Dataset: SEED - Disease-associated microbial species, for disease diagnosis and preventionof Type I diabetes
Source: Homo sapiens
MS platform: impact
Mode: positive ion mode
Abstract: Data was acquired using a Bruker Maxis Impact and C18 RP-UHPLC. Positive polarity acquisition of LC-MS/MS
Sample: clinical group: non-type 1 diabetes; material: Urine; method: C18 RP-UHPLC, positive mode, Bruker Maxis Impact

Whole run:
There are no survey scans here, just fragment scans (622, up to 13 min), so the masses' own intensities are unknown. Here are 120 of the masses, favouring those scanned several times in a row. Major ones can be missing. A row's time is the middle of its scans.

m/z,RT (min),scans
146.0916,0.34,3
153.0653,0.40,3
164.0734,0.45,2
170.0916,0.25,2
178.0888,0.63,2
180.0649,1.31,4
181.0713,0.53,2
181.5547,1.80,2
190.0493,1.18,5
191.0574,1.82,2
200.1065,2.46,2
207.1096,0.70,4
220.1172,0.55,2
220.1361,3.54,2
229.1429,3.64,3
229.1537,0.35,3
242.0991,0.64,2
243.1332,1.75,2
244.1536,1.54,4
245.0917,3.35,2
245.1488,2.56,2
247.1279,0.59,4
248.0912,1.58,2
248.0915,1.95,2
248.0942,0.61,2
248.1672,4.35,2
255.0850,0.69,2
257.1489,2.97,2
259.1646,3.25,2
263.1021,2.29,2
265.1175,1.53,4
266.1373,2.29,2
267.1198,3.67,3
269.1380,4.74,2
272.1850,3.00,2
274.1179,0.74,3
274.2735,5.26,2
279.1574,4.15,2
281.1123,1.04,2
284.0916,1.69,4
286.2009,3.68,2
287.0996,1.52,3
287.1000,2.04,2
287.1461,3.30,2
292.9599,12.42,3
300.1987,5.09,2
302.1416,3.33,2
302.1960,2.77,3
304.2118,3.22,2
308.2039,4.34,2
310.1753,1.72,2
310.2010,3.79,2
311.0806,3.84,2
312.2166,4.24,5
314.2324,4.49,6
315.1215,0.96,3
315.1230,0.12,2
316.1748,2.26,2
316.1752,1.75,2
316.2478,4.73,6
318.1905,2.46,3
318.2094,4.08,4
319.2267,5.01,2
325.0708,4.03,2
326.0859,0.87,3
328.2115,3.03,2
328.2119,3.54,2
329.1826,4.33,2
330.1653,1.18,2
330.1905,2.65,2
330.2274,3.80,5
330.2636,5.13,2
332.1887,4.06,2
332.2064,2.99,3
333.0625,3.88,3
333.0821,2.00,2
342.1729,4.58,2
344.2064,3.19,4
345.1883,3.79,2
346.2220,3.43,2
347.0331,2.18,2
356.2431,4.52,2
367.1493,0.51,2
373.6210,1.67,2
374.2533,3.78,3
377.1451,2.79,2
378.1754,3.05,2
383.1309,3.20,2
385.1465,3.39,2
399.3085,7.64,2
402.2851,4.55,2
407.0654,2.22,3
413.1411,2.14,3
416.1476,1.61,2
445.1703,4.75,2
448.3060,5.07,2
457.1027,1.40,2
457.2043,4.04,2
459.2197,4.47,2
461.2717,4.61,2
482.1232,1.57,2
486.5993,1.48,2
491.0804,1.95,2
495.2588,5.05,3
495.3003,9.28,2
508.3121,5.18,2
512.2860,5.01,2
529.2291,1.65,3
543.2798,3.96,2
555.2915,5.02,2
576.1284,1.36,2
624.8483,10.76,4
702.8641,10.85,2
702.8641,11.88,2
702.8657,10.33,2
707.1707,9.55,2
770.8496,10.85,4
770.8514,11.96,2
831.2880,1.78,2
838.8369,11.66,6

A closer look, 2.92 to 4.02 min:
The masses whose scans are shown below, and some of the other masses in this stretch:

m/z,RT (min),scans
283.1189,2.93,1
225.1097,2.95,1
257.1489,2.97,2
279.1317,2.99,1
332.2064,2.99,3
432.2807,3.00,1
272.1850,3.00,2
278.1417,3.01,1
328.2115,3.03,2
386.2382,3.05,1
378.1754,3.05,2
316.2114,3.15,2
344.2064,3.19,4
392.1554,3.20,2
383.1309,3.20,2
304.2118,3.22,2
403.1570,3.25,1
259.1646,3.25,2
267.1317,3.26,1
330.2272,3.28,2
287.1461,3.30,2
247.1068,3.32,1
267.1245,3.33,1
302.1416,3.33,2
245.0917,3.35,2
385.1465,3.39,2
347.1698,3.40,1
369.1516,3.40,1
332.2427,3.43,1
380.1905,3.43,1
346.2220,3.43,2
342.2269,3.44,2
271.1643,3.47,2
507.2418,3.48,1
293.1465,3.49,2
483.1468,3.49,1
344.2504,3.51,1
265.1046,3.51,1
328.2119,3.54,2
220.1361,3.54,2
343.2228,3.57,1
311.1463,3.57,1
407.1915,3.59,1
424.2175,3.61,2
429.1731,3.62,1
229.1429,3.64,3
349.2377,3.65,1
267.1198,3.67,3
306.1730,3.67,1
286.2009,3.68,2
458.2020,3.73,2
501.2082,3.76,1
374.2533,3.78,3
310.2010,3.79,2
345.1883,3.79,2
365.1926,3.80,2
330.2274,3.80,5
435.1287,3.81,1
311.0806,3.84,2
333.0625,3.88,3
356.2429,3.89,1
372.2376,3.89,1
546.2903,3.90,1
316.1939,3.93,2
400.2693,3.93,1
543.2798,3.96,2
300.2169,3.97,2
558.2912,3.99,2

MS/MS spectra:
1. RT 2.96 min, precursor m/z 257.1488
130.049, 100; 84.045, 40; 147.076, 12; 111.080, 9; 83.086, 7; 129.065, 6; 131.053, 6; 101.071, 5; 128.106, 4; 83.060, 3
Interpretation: Ion C12H21N2O4+, likely [M+H]+ of C12H20N2O4; structure open. Likely class: Carboxylic acids and derivatives.
Peaks:
  m/z 147.076 C5H11N2O3+
  m/z 130.049 C5H8NO3+
  m/z 129.065 C5H9N2O2+
  m/z 111.080 C7H11O+
  m/z 101.071 C4H9N2O+
  m/z 84.045 C4H6NO+
  m/z 83.086 C6H11+
Possible structures for C12H20N2O4 [M+H]+ (probability):
  N(2)-[(2E)-3-methylhex-2-enoyl]-glutamine, CCCC(C)=CC(=O)NC(CCC(N)=O)C(=O)O 0.17
  5-amino-2-(hept-2-enoylamino)-5-oxopentanoic acid, CCCCC=CC(=O)NC(CCC(N)=O)C(=O)O (in silico) 0.06
  not listed 0.77

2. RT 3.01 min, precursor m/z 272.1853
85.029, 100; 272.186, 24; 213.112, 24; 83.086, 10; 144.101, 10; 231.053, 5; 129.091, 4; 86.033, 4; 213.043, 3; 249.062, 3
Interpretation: Lipid: CAR 7:1 (C14H25NO4, [M+H]+).
Peaks:
  m/z 272.186 C14H26NO4+ precursor
  m/z 213.112 C11H17O4+
  m/z 144.101 C7H14NO2+
  m/z 129.091 C7H13O2+
  m/z 85.029 C4H5O2+
  m/z 83.086 C6H11+

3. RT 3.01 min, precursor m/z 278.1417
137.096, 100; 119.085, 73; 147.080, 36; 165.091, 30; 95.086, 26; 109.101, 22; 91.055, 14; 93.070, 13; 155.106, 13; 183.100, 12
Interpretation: Ion C12H24NO4S+, likely [M+NH4]+ of C12H20O4S; structure open.
Peaks:
  m/z 183.100 C10H15O3+
  m/z 165.091 C10H13O2+
  m/z 155.106 C9H15O2+
  m/z 147.080 C10H11O+
  m/z 137.096 C9H13O+
  m/z 119.085 C9H11+
  m/z 109.101 C8H13+
  m/z 95.086 C7H11+
  m/z 93.070 C7H9+
  m/z 91.055 C7H7+

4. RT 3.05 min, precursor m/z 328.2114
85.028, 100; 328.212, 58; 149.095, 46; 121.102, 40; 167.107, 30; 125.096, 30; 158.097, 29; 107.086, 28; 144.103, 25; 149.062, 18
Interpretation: The ion is C17H30NO5+. Likely class: Fatty Acyls.
Peaks:
  m/z 328.212 C17H30NO5+ precursor
  m/z 167.107 C10H15O2+
  m/z 158.097 C11H12N+
  m/z 125.096 C8H13O+
  m/z 121.102 C9H13+
  m/z 107.086 C8H11+
  m/z 85.028 C4H5O2+

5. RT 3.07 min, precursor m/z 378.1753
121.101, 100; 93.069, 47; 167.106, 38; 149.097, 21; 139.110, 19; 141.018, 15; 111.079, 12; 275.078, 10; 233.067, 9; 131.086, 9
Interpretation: Ion C16H28NO9+, likely [M+NH4]+ of C16H24O9; structure open.
Peaks:
  m/z 167.106 C10H15O2+
  m/z 149.097 C10H13O+
  m/z 141.018 C6H5O4+
  m/z 131.086 C10H11+
  m/z 121.101 C9H13+
  m/z 93.069 C7H9+

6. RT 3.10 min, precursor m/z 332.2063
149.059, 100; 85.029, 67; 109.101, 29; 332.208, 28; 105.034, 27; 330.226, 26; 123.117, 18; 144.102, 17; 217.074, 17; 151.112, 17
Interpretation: [M+H]+ of CAR 9:1;O2, C16H29NO6 (rule-based lipid annotation). Only the carbons, unsaturation and extra oxygens of the chain are known.
Peaks:
  m/z 332.208 C16H30NO6+ precursor
  m/z 151.112 C10H15O+
  m/z 149.059 C9H9O2+
  m/z 144.102 C7H14NO2+
  m/z 123.117 C9H15+
  m/z 109.101 C8H13+
  m/z 105.034 C7H5O+
  m/z 85.029 C4H5O2+

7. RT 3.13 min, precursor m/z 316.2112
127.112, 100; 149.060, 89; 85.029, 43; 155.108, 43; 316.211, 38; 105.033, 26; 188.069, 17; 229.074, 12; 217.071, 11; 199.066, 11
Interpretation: The ion is C16H30NO5+. Likely class: Fatty Acyls.
Peaks:
  m/z 155.108 C9H15O2+
  m/z 149.060 C9H9O2+
  m/z 127.112 C8H15O+
  m/z 105.033 C7H5O+
  m/z 85.029 C4H5O2+

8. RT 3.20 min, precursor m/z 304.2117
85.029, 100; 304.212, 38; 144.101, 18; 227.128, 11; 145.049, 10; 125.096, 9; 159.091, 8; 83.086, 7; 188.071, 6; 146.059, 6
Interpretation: Lipid: CAR 8:0;O (C15H29NO5, [M+H]+).
Peaks:
  m/z 304.212 C15H30NO5+ precursor
  m/z 227.128 C12H19O4+
  m/z 146.059 C9H8NO+
  m/z 145.049 C6H9O4+
  m/z 144.101 C7H14NO2+
  m/z 125.096 C8H13O+
  m/z 85.029 C4H5O2+
  m/z 83.086 C6H11+

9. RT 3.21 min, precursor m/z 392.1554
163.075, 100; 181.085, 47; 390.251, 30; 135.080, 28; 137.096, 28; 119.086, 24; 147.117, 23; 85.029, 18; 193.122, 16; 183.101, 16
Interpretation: Ion C16H26NO10+, likely [M+NH4]+ of C16H22O10; structure open.
Peaks:
  m/z 193.122 C12H17O2+
  m/z 183.101 C10H15O3+
  m/z 181.085 C10H13O3+
  m/z 163.075 C10H11O2+
  m/z 147.117 C11H15+
  m/z 137.096 C9H13O+
  m/z 135.080 C9H11O+
  m/z 119.086 C9H11+
  m/z 85.029 C4H5O2+

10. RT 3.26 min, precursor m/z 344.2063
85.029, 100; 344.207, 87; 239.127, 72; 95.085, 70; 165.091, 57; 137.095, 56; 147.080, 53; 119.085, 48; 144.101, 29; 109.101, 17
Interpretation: Level 3: CAR 10:2;O2 | C17H29NO6 | [M+H]+.
Peaks:
  m/z 344.207 C17H30NO6+ precursor
  m/z 239.127 C13H19O4+
  m/z 165.091 C10H13O2+
  m/z 147.080 C10H11O+
  m/z 144.101 C7H14NO2+
  m/z 137.095 C9H13O+
  m/z 119.085 C9H11+
  m/z 109.101 C8H13+
  m/z 95.085 C7H11+
  m/z 85.029 C4H5O2+

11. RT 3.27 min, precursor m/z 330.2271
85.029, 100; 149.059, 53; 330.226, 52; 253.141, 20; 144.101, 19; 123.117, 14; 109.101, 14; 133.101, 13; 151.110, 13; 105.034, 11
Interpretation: Lipid: CAR 10:1;O (C17H31NO5, [M+H]+).
Peaks:
  m/z 330.226 C17H32NO5+ precursor
  m/z 253.141 C14H21O4+
  m/z 149.059 C9H9O2+
  m/z 144.101 C7H14NO2+
  m/z 133.101 C10H13+
  m/z 123.117 C9H15+
  m/z 109.101 C8H13+
  m/z 105.034 C7H5O+
  m/z 85.029 C4H5O2+

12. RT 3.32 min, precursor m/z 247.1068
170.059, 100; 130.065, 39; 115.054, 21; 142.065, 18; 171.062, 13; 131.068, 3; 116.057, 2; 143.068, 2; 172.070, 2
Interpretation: The ion is C13H15N2O3+.
Peaks:
  m/z 170.059 C11H8NO+
  m/z 142.065 C10H8N+
  m/z 130.065 C9H8N+
  m/z 115.054 C9H7+

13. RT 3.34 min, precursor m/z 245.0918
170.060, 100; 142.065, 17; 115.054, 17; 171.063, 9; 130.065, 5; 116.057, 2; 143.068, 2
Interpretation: Ion C13H13N2O3+, likely [M+H]+ of C13H12N2O3; structure open. Likely class: Carboxylic acids and derivatives.
Peaks:
  m/z 170.060 C11H8NO+
  m/z 142.065 C10H8N+
  m/z 130.065 C9H8N+
  m/z 115.054 C9H7+

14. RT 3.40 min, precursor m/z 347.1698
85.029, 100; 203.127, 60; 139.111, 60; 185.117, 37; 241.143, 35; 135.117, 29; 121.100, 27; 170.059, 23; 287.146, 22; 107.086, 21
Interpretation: The ion is C16H27O8+.
Peaks:
  m/z 241.143 C13H21O4+
  m/z 203.127 C10H19O4+
  m/z 185.117 C10H17O3+
  m/z 139.111 C9H15O+
  m/z 135.117 C10H15+
  m/z 121.100 C9H13+
  m/z 107.086 C8H11+
  m/z 85.029 C4H5O2+

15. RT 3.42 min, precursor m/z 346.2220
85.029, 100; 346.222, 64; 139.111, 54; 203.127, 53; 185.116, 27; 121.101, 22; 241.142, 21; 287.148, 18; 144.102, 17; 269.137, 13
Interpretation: Fragments are those of a acylcarnitine. Mass fits CAR 10:1;O2, C17H31NO6, as [M+H]+.
Peaks:
  m/z 346.222 C17H32NO6+ precursor
  m/z 287.148 C14H23O6+
  m/z 269.137 C14H21O5+
  m/z 241.142 C13H21O4+
  m/z 203.127 C10H19O4+
  m/z 185.116 C10H17O3+
  m/z 144.102 C7H14NO2+
  m/z 139.111 C9H15O+
  m/z 121.101 C9H13+
  m/z 85.029 C4H5O2+

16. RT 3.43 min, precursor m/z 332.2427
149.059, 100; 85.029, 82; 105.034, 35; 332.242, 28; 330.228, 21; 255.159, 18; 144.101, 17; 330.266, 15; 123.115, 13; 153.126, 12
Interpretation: Level 3: CAR 10:0;O | C17H33NO5 | [M+H]+. The places of the oxygens and of any double bond are not determined.
Peaks:
  m/z 332.242 C17H34NO5+ precursor
  m/z 255.159 C14H23O4+
  m/z 153.126 C10H17O+
  m/z 149.059 C9H9O2+
  m/z 144.101 C7H14NO2+
  m/z 105.034 C7H5O+
  m/z 85.029 C4H5O2+

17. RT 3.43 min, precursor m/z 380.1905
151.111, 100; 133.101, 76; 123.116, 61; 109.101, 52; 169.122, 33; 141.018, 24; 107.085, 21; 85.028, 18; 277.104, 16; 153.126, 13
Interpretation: Ion C16H30NO9+, likely [M+NH4]+ of C16H26O9; structure open.
Peaks:
  m/z 169.122 C10H17O2+
  m/z 153.126 C10H17O+
  m/z 151.111 C10H15O+
  m/z 141.018 C6H5O4+
  m/z 133.101 C10H13+
  m/z 123.116 C9H15+
  m/z 109.101 C8H13+
  m/z 107.085 C8H11+
  m/z 85.028 C4H5O2+

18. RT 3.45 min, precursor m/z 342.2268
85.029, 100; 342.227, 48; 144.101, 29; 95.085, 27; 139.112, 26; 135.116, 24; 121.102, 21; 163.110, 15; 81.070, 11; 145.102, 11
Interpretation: Fragments are those of a acylcarnitine. Mass fits CAR 11:2;O, C18H31NO5, as [M+H]+. Only the carbons, unsaturation and extra oxygens of the chain are known.
Peaks:
  m/z 342.227 C18H32NO5+ precursor
  m/z 144.101 C7H14NO2+
  m/z 139.112 C9H15O+
  m/z 135.116 C10H15+
  m/z 121.102 C9H13+
  m/z 95.085 C7H11+
  m/z 85.029 C4H5O2+
  m/z 81.070 C6H9+

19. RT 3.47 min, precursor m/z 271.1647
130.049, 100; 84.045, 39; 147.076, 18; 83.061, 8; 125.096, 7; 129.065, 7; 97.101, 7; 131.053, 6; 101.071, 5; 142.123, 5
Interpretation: Ion C13H23N2O4+, likely [M+H]+ of C13H22N2O4; structure open. Likely class: Carboxylic acids and derivatives.
Peaks:
  m/z 147.076 C5H11N2O3+
  m/z 142.123 C8H16NO+
  m/z 130.049 C5H8NO3+
  m/z 129.065 C5H9N2O2+
  m/z 125.096 C8H13O+
  m/z 101.071 C4H9N2O+
  m/z 97.101 C7H13+
  m/z 84.045 C4H6NO+
  m/z 83.061 C4H7N2+

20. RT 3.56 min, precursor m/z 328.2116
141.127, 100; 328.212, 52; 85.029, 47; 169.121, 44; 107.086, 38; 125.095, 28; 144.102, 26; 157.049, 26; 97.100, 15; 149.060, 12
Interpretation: Fragments are those of a acylcarnitine. Mass fits CAR 10:2;O, C17H29NO5, as [M+H]+.
Peaks:
  m/z 328.212 C17H30NO5+ precursor
  m/z 169.121 C10H17O2+
  m/z 157.049 C7H9O4+
  m/z 149.060 C9H9O2+
  m/z 144.102 C7H14NO2+
  m/z 141.127 C9H17O+
  m/z 125.095 C8H13O+
  m/z 107.086 C8H11+
  m/z 97.100 C7H13+
  m/z 85.029 C4H5O2+

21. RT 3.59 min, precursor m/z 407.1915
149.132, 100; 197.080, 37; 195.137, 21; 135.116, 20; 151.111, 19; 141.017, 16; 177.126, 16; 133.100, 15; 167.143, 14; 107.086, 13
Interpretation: Ion C18H31O10+, likely [M+H]+ of C18H30O10; structure open.
Peaks:
  m/z 197.080 C10H13O4+
  m/z 195.137 C12H19O2+
  m/z 177.126 C12H17O+
  m/z 167.143 C11H19O+
  m/z 151.111 C10H15O+
  m/z 149.132 C11H17+
  m/z 141.017 C6H5O4+
  m/z 135.116 C10H15+
  m/z 133.100 C10H13+
  m/z 107.086 C8H11+

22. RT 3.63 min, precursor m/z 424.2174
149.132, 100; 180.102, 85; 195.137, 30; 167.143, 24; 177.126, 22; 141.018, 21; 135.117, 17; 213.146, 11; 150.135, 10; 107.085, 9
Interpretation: Appears at about the same time as scan 21, and the two masses fit one molecule, C18H30O10, as [M+H]+ there and [M+NH4]+ here. That would make the ion C18H34NO10+.
Peaks:
  m/z 195.137 C12H19O2+
  m/z 180.102 C10H14NO2+
  m/z 177.126 C12H17O+
  m/z 167.143 C11H19O+
  m/z 149.132 C11H17+
  m/z 141.018 C6H5O4+
  m/z 135.117 C10H15+
  m/z 107.085 C8H11+

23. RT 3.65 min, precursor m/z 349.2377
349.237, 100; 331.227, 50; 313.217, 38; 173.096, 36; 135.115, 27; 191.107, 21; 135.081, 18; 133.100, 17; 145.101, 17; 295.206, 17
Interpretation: Ion C21H33O4+, likely [M+H]+ of C21H32O4; structure open.
Peaks:
  m/z 349.237 C21H33O4+ precursor
  m/z 331.227 C21H31O3+
  m/z 313.217 C21H29O2+
  m/z 295.206 C21H27O+
  m/z 191.107 C12H15O2+
  m/z 173.096 C12H13O+
  m/z 145.101 C11H13+
  m/z 135.115 C10H15+
  m/z 135.081 C9H11O+
  m/z 133.100 C10H13+
Possible structures for C21H32O4 [M+H]+ (probability):
  CC(O)C1CCC2C3=CC(=O)C4CC(O)C(O)CC4(C)C3CCC21C 0.45
  not listed 0.55

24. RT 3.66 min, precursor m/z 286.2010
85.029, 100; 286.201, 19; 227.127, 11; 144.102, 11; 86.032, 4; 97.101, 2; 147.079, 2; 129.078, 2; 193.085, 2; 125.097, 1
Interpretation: The ion is C15H28NO4+. Likely class: Fatty Acyls.
Peaks:
  m/z 286.201 C15H28NO4+ precursor
  m/z 227.127 C12H19O4+
  m/z 144.102 C7H14NO2+
  m/z 85.029 C4H5O2+

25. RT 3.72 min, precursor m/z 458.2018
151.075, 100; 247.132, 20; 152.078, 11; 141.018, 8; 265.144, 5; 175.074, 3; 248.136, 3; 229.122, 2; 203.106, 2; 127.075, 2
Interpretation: Ion C21H32NO10+, likely [M+NH4]+ of C21H28O10; structure open. Likely class: Organooxygen compounds.
Peaks:
  m/z 265.144 C15H21O4+
  m/z 247.132 C15H19O3+
  m/z 151.075 C9H11O2+
  m/z 141.018 C6H5O4+
Possible structures for C21H28O10 [M+NH4]+ (probability):
  gamma-CEHC glucuronide, Cc1c(OC2OC(C(=O)O)C(O)C(O)C2O)cc2c(c1C)OC(C)(CCC(=O)O)CC2 0.45
  not listed 0.55

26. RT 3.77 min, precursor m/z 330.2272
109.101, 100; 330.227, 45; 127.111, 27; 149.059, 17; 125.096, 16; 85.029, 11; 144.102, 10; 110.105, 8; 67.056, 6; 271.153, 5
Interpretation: The ion is C17H32NO5+.
Peaks:
  m/z 330.227 C17H32NO5+ precursor
  m/z 271.153 C14H23O5+
  m/z 149.059 C9H9O2+
  m/z 144.102 C7H14NO2+
  m/z 127.111 C8H15O+
  m/z 125.096 C8H13O+
  m/z 109.101 C8H13+
  m/z 85.029 C4H5O2+

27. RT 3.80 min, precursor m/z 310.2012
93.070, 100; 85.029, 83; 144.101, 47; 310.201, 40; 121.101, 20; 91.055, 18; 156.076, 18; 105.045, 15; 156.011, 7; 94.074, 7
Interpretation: CAR 10:3, C17H27NO4, [M+H]+; acylcarnitine by its class-specific fragments.
Peaks:
  m/z 310.201 C17H28NO4+ precursor
  m/z 144.101 C7H14NO2+
  m/z 121.101 C9H13+
  m/z 93.070 C7H9+
  m/z 91.055 C7H7+
  m/z 85.029 C4H5O2+

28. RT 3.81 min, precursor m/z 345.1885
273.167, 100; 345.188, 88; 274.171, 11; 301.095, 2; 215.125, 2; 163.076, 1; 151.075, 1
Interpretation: Ion C15H30NaO7+, likely [M+Na]+ of C15H30O7; structure open.
Possible structures for C15H30O7 [M+Na]+ (probability):
  CC(O)COC(C)COC(C)COC(C)COCCC(=O)O 0.22
  CC(O)COC(C)COC(C)COC(C)COC(C)C(=O)O (in silico) 0.12
  CCCCOCCOCCOCCOCCOCCC(=O)O 0.07
  not listed 0.59

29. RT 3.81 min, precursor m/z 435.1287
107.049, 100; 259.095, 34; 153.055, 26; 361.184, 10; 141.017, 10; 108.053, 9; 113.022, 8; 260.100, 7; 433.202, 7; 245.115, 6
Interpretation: Ion C21H23O10+, likely [M+H]+ of C21H22O10; structure open.
Peaks:
  m/z 259.095 C15H15O4+
  m/z 245.115 C15H17O3+
  m/z 153.055 C8H9O3+
  m/z 113.022 C5H5O3+
  m/z 107.049 C7H7O+

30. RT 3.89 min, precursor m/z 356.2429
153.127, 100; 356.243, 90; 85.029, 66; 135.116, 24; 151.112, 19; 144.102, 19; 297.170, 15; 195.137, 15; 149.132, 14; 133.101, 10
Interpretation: Level 3: CAR 12:2;O | C19H33NO5 | [M+H]+. Only the carbons, unsaturation and extra oxygens of the chain are known.
Peaks:
  m/z 356.243 C19H34NO5+ precursor
  m/z 297.170 C16H25O5+
  m/z 195.137 C12H19O2+
  m/z 153.127 C10H17O+
  m/z 151.112 C10H15O+
  m/z 149.132 C11H17+
  m/z 144.102 C7H14NO2+
  m/z 135.116 C10H15+
  m/z 133.101 C10H13+
  m/z 85.029 C4H5O2+

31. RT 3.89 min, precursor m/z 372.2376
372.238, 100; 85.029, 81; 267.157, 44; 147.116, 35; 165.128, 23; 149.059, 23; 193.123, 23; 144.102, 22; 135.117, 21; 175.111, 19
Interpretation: Lipid: CAR 12:2;O2 (C19H33NO6, [M+H]+).
Peaks:
  m/z 372.238 C19H34NO6+ precursor
  m/z 267.157 C15H23O4+
  m/z 193.123 C12H17O2+
  m/z 175.111 C12H15O+
  m/z 165.128 C11H17O+
  m/z 149.059 C9H9O2+
  m/z 147.116 C11H15+
  m/z 144.102 C7H14NO2+
  m/z 135.117 C10H15+
  m/z 85.029 C4H5O2+

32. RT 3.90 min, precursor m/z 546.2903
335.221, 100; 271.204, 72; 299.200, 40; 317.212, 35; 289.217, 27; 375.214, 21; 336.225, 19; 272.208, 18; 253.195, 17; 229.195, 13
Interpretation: Ion C26H44NO11+, likely [M+NH4]+ of C26H40O11; structure open.
Peaks:
  m/z 335.221 C20H31O4+
  m/z 317.212 C20H29O3+
  m/z 299.200 C20H27O2+
  m/z 289.217 C19H29O2+
  m/z 271.204 C19H27O+
  m/z 253.195 C19H25+
  m/z 229.195 C17H25+

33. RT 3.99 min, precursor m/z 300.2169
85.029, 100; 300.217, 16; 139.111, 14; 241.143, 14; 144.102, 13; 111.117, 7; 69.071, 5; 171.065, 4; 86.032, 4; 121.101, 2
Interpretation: CAR 9:1, C16H29NO4, [M+H]+; acylcarnitine by its class-specific fragments.
Peaks:
  m/z 300.217 C16H30NO4+ precursor
  m/z 241.143 C13H21O4+
  m/z 144.102 C7H14NO2+
  m/z 139.111 C9H15O+
  m/z 111.117 C8H15+
  m/z 85.029 C4H5O2+
  m/z 69.071 C5H9+

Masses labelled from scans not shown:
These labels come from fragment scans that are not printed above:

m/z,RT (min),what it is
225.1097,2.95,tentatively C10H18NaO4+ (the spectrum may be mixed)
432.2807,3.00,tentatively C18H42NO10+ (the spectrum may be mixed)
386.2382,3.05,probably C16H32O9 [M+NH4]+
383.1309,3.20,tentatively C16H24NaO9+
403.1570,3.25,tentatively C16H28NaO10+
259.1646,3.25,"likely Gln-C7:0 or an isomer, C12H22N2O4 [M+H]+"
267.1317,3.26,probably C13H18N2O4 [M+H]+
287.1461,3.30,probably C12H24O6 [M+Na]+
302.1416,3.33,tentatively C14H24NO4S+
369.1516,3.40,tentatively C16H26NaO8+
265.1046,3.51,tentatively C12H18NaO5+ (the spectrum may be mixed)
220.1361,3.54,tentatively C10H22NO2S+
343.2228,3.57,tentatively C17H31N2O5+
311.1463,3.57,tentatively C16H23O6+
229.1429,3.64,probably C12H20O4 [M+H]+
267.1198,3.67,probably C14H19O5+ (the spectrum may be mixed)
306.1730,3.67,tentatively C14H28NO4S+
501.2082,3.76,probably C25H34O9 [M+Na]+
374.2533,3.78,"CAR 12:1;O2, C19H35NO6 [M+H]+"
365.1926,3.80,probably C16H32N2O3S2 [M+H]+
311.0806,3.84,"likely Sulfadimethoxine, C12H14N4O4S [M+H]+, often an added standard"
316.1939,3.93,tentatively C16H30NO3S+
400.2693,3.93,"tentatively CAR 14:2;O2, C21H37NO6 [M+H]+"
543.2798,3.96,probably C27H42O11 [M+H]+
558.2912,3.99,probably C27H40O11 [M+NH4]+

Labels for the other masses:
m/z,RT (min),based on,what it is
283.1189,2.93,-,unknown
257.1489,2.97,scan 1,probably C12H20N2O4 [M+H]+
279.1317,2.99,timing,probably [M+Na]+ of the molecule that gives 257.1489 (C12H20N2O4)
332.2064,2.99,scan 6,"CAR 9:1;O2, C16H29NO6 [M+H]+"
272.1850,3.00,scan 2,"CAR 7:1, C14H25NO4 [M+H]+"
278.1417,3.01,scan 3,probably C12H20O4S [M+NH4]+
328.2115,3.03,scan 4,C17H30NO5+
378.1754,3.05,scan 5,probably C16H24O9 [M+NH4]+
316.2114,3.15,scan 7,C16H30NO5+
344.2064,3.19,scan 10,"CAR 10:2;O2, C17H29NO6 [M+H]+"
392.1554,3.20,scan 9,probably C16H22O10 [M+NH4]+
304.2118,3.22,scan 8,"CAR 8:0;O, C15H29NO5 [M+H]+"
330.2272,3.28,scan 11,"CAR 10:1;O, C17H31NO5 [M+H]+"
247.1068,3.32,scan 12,C13H15N2O3+
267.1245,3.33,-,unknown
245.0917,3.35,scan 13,probably C13H12N2O3 [M+H]+
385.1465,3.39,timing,probably [M+Na]+ of the molecule that gives 380.1905 (C16H26O9)
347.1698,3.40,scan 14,C16H27O8+
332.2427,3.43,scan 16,"CAR 10:0;O, C17H33NO5 [M+H]+"
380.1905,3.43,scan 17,probably C16H26O9 [M+NH4]+
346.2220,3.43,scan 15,"CAR 10:1;O2, C17H31NO6 [M+H]+"
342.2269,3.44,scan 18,"CAR 11:2;O, C18H31NO5 [M+H]+"
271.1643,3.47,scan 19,probably C13H22N2O4 [M+H]+
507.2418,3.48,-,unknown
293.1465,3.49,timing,probably [M+Na]+ of the molecule that gives 271.1643 (C13H22N2O4)
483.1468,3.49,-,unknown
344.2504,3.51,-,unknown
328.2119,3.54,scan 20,"CAR 10:2;O, C17H29NO5 [M+H]+"
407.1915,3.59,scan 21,probably C18H30O10 [M+H]+
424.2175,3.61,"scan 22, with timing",probably [M+NH4]+ of the molecule that gives 407.1915 (C18H30O10)
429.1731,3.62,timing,probably [M+Na]+ of the molecule that gives 407.1915 (C18H30O10)
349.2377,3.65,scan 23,probably C21H32O4 [M+H]+
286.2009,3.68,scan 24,C15H28NO4+
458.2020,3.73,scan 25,probably C21H28O10 [M+NH4]+
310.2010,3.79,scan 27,"CAR 10:3, C17H27NO4 [M+H]+"
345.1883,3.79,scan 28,probably C15H30O7 [M+Na]+
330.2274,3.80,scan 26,C17H32NO5+
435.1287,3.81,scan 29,probably C21H22O10 [M+H]+
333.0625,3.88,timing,"probably [M+Na]+ of the molecule that gives 311.0806 (likely Sulfadimethoxine), often an added standard"
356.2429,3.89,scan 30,"CAR 12:2;O, C19H33NO5 [M+H]+"
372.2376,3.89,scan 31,"CAR 12:2;O2, C19H33NO6 [M+H]+"
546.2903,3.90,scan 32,probably C26H40O11 [M+NH4]+
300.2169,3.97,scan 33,"CAR 9:1, C16H29NO4 [M+H]+"

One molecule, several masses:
- At 2.97 min, 2 masses probably come from one molecule, C12H20N2O4: 257.1489 [M+H]+ and 279.1317 [M+Na]+.
- At 3.43 min, 2 masses probably come from one molecule, C16H26O9: 380.1905 [M+NH4]+ and 385.1465 [M+Na]+.
- At 3.47 min, 2 masses probably come from one molecule, C13H22N2O4: 271.1643 [M+H]+ and 293.1465 [M+Na]+.
- At 3.59 min, 3 masses probably come from one molecule, C18H30O10: 407.1915 [M+H]+, 429.1731 [M+Na]+ and 424.2175 [M+NH4]+.
- At 3.84 min, 2 masses probably come from one molecule, likely Sulfadimethoxine (C12H14N4O4S), often an added standard: 311.0806 [M+H]+ and 333.0625 [M+Na]+.